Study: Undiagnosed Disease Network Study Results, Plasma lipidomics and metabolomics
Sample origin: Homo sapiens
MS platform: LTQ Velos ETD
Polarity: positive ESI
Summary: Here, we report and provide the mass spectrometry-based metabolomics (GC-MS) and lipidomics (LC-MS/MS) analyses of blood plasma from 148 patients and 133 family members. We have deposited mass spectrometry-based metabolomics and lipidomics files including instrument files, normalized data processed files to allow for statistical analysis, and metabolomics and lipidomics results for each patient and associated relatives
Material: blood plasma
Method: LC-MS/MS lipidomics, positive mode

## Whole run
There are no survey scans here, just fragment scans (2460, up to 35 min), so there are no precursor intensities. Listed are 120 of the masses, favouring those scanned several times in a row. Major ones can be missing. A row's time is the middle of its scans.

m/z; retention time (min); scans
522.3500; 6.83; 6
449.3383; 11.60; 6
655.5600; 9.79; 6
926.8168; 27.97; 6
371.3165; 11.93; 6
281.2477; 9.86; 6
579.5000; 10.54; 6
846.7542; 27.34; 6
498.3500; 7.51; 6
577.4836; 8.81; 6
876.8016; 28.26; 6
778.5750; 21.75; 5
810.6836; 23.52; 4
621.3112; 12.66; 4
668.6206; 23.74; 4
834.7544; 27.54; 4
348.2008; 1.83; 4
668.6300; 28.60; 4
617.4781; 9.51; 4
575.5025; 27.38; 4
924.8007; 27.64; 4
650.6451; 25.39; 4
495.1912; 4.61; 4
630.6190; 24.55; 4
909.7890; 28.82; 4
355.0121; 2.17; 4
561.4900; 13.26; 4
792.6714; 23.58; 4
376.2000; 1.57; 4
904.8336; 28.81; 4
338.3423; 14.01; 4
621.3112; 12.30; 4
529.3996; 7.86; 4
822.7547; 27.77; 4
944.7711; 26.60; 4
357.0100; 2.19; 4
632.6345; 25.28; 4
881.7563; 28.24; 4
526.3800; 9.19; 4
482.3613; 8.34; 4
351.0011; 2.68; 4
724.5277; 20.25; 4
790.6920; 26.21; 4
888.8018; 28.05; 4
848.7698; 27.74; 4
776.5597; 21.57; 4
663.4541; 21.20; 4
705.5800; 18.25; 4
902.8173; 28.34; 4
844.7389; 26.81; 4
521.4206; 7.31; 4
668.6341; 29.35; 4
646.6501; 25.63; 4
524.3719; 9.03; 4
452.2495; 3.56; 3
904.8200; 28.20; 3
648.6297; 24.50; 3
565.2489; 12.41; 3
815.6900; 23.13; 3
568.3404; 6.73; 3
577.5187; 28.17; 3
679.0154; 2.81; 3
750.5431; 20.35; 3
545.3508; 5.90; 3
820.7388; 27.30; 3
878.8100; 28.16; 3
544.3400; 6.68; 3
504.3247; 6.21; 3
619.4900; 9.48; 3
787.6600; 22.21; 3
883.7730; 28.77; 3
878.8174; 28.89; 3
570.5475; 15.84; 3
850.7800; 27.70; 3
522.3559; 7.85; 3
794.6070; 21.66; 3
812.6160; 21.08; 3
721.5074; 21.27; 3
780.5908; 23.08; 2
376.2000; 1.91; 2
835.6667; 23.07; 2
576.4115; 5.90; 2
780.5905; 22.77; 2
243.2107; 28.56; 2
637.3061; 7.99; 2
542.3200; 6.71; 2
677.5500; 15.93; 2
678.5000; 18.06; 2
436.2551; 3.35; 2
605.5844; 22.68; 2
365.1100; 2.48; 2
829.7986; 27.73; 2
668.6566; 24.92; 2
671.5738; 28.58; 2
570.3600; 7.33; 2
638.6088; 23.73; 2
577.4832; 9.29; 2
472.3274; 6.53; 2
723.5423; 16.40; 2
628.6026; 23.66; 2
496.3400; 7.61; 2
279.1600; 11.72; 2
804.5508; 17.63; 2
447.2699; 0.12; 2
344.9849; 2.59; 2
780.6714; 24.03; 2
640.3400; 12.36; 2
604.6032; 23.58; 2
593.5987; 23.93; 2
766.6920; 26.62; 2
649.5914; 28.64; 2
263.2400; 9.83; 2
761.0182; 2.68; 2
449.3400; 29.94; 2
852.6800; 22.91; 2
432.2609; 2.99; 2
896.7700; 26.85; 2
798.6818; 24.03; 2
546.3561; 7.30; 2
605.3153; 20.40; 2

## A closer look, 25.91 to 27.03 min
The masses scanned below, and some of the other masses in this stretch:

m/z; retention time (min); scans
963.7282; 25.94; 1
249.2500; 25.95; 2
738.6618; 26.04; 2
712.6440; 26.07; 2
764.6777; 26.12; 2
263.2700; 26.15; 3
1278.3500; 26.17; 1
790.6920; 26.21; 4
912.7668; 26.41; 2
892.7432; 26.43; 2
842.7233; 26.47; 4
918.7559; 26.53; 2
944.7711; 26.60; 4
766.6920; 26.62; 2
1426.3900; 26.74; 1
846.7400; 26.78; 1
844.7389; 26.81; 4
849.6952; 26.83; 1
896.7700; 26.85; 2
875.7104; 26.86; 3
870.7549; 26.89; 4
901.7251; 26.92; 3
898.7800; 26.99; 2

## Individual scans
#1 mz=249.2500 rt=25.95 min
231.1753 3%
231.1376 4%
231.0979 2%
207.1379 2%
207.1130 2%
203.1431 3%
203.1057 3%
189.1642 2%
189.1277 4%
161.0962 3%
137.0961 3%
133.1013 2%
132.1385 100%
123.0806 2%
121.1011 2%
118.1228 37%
No annotation.

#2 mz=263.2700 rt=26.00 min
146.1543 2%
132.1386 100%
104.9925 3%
Best ion formula, uncertain: C14H35N2O2+.
Peak formulas, by exact mass:
132.1386 = C7H18NO+

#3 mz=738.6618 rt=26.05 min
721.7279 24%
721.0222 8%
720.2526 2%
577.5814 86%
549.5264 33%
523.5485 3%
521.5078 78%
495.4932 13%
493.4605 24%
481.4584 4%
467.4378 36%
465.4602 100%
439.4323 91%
Composition C45H88NO6+; not identified further. This scan alone may not settle the call.

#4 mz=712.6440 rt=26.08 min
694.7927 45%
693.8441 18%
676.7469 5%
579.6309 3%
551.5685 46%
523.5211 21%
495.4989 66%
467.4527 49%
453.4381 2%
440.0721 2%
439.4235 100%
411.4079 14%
Best ion formula, uncertain: C43H86NO6+.

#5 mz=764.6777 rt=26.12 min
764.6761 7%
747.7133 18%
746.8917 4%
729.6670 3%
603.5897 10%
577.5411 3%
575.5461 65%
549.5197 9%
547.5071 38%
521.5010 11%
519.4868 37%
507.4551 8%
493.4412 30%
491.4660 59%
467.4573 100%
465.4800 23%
Composition C47H90NO6+; not identified further. This scan alone may not settle the call.

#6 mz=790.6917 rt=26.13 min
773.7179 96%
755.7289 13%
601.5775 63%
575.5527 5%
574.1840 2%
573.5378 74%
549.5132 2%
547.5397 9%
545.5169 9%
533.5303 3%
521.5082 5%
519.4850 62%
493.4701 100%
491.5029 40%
Composition C49H92NO6+; not identified further. This scan alone may not settle the call.

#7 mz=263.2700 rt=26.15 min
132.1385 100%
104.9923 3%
Best ion formula, uncertain: C14H35N2O2+.
Peak formulas, by exact mass:
132.1385 = C7H18NO+

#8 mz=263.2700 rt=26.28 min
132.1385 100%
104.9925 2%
Best ion formula, uncertain: C14H35N2O2+.
Peak formulas, by exact mass:
132.1385 = C7H18NO+

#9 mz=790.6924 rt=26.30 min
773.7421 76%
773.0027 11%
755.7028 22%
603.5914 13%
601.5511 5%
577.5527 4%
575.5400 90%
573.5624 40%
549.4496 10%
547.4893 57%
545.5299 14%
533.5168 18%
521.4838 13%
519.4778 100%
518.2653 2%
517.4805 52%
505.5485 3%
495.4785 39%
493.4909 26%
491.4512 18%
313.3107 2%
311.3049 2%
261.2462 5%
Best ion formula, uncertain: C49H92NO6+.
Peak formulas, by exact mass:
495.4785 = C32H63O3+
517.4805 = C31H65O5+
519.4778 = C34H63O3+
545.5299 = C37H69O2+
549.4496 = C34H61O5+
573.5624 = C39H73O2+
575.5400 = C38H71O3+

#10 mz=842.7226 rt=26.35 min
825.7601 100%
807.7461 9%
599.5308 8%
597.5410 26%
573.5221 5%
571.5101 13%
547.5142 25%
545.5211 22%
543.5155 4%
Composition C53H96NO6+; not identified further. This scan alone may not settle the call. Much of the strong signal is not assigned to this ion.

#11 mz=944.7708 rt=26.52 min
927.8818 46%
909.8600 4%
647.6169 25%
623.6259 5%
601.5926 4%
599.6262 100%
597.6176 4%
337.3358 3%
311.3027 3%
Composition C61H102NO6+; not identified further. This scan alone may not settle the call.

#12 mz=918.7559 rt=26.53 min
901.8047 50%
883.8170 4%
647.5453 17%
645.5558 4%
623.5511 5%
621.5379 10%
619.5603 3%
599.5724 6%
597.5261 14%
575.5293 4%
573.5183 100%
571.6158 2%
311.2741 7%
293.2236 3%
Best ion formula, uncertain: C59H100NO6+. Much of the strong signal is not assigned to this ion.

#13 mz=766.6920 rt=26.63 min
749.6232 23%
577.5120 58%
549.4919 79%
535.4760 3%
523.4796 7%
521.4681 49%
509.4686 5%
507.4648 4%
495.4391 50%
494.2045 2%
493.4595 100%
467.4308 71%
Best ion formula, uncertain: C47H92NO6+.

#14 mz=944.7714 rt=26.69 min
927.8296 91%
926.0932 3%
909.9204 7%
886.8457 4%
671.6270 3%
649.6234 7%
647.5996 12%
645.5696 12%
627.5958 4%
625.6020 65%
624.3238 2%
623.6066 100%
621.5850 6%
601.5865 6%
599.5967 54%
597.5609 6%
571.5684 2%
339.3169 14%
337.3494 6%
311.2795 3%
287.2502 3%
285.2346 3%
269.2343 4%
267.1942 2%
Best ion formula, uncertain: C61H102NO6+.

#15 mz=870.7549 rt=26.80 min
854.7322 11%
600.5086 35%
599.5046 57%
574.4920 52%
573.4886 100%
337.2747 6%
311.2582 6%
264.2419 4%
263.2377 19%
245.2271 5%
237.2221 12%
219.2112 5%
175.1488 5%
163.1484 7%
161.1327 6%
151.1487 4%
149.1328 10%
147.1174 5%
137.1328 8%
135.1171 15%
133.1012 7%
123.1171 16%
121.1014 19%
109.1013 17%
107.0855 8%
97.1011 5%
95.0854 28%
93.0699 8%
triacylglycerol; TG 52:5; C55H96O6; [M+NH4]+.
Peak formulas, by exact mass:
93.0699 = C7H9+
95.0854 = C7H11+
97.1011 = C7H13+
107.0855 = C8H11+
109.1013 = C8H13+
121.1014 = C9H13+
123.1171 = C9H15+
133.1012 = C10H13+
135.1171 = C10H15+
137.1328 = C10H17+
147.1174 = C11H15+
149.1328 = C11H17+
151.1487 = C11H19+
161.1327 = C12H17+
163.1484 = C12H19+
175.1488 = C13H19+
219.2112 = C16H27+
237.2221 = C16H29O+
245.2271 = C18H29+
263.2377 = C18H31O+
311.2582 = C19H35O3+
337.2747 = C21H37O3+
573.4886 = C37H65O4+
599.5046 = C39H67O4+
600.5086 = C39H68O4+•
854.7322 = C55H98O6+•

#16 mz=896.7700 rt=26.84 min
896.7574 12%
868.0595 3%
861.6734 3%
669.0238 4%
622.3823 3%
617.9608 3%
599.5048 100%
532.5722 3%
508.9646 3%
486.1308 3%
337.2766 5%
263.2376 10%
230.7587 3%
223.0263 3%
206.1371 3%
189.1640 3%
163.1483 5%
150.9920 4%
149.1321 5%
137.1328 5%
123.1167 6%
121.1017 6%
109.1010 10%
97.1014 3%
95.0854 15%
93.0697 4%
Level 3: TG 54:6 | C57H98O6 | [M+NH4]+.
Peak formulas, by exact mass:
95.0854 = C7H11+
109.1010 = C8H13+
121.1017 = C9H13+
123.1167 = C9H15+
137.1328 = C10H17+
149.1321 = C11H17+
163.1483 = C12H19+
263.2376 = C18H31O+
599.5048 = C39H67O4+

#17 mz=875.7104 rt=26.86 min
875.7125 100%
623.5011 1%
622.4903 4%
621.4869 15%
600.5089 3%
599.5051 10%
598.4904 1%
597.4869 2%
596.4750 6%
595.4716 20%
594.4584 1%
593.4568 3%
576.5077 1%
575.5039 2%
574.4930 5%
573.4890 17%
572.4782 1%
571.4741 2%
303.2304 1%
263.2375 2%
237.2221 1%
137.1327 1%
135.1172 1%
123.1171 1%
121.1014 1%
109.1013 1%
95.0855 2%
Comes out with scan 15, and the two masses fit one molecule, C55H96O6, as [M+NH4]+ there and [M+Na]+ here. So this ion is probably C55H96NaO6+.
Peak formulas, by exact mass:
95.0855 = C7H11+
109.1013 = C8H13+
121.1014 = C9H13+
123.1171 = C9H15+
135.1172 = C10H15+
237.2221 = C16H29O+
263.2375 = C18H31O+
303.2304 = C18H32NaO2+
571.4741 = C37H63O4+
875.7125 = precursor

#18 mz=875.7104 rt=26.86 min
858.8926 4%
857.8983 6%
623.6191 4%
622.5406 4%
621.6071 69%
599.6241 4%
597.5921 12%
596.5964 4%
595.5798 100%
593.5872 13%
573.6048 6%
Comes out with scan 15, and the two masses fit one molecule, C55H96O6, as [M+NH4]+ there and [M+Na]+ here. That would make the ion C55H96NaO6+.
Peak formulas, by exact mass:
593.5872 = C39H77O3+
597.5921 = C40H78NaO+

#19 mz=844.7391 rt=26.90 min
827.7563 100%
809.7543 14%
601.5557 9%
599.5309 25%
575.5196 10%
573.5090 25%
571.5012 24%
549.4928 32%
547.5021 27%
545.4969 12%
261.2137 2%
Composition C53H98NO6+; not identified further. This scan alone may not settle the call. Much of the strong signal is not assigned to this ion.

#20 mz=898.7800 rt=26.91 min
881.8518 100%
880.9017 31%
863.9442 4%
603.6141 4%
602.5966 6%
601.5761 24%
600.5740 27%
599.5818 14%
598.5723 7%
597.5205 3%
Best ion formula, uncertain: C57H102NO6+. What was isolated is the M+2 isotope of that ion.

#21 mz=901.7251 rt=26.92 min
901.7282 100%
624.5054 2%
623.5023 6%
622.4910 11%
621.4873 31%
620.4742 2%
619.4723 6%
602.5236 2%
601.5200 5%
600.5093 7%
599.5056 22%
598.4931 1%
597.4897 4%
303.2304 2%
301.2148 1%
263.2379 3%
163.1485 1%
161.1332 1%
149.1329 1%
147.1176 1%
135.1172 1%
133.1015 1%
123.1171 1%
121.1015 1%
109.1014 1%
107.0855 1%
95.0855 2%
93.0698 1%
Comes out with scan 16, and the two masses fit one molecule, C57H98O6, as [M+NH4]+ there and [M+Na]+ here. That would make the ion C57H98NaO6+.
Peak formulas, by exact mass:
95.0855 = C7H11+
109.1014 = C8H13+
121.1015 = C9H13+
123.1171 = C9H15+
263.2379 = C18H31O+
303.2304 = C18H32NaO2+
597.4897 = C39H65O4+
599.5056 = C39H67O4+
901.7282 = precursor

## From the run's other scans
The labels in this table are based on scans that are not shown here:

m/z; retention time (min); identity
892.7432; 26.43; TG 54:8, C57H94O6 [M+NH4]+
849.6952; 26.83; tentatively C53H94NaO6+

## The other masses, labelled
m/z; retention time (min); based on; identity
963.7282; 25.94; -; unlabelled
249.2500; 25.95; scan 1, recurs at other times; unlabelled (perhaps background, or a peak's tail)
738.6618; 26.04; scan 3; probably C45H88NO6+
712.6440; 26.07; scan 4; tentatively C43H86NO6+
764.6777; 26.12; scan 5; probably C47H90NO6+
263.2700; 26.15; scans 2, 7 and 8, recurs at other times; tentatively C14H35N2O2+ (perhaps background, or a peak's tail)
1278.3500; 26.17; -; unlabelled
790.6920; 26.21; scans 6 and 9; probably C49H92NO6+
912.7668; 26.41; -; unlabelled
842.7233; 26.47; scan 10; probably C53H96NO6+ (the spectrum may be mixed)
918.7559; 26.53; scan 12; tentatively C59H100NO6+ (the spectrum may be mixed)
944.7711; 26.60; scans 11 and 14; probably C61H102NO6+
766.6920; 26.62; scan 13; tentatively C47H92NO6+
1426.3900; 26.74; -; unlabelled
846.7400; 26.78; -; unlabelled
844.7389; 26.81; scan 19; probably C53H98NO6+ (the spectrum may be mixed)
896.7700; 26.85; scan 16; TG 54:6, C57H98O6 [M+NH4]+
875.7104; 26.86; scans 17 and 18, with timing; probably [M+Na]+ of the molecule that gives 870.7549 (TG 52:5)
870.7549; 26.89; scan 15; TG 52:5, C55H96O6 [M+NH4]+
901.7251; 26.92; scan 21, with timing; probably [M+Na]+ of the molecule that gives 896.7700 (TG 54:6)
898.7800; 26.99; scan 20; perhaps an isotope peak of C57H102NO6+

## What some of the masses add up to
- At 26.85 min, 2 masses probably come from one molecule, TG 54:6 (C57H98O6): 896.7700 [M+NH4]+ and 901.7251 [M+Na]+.
- At 26.89 min, 2 masses probably come from one molecule, TG 52:5 (C55H96O6): 870.7549 [M+NH4]+ and 875.7104 [M+Na]+.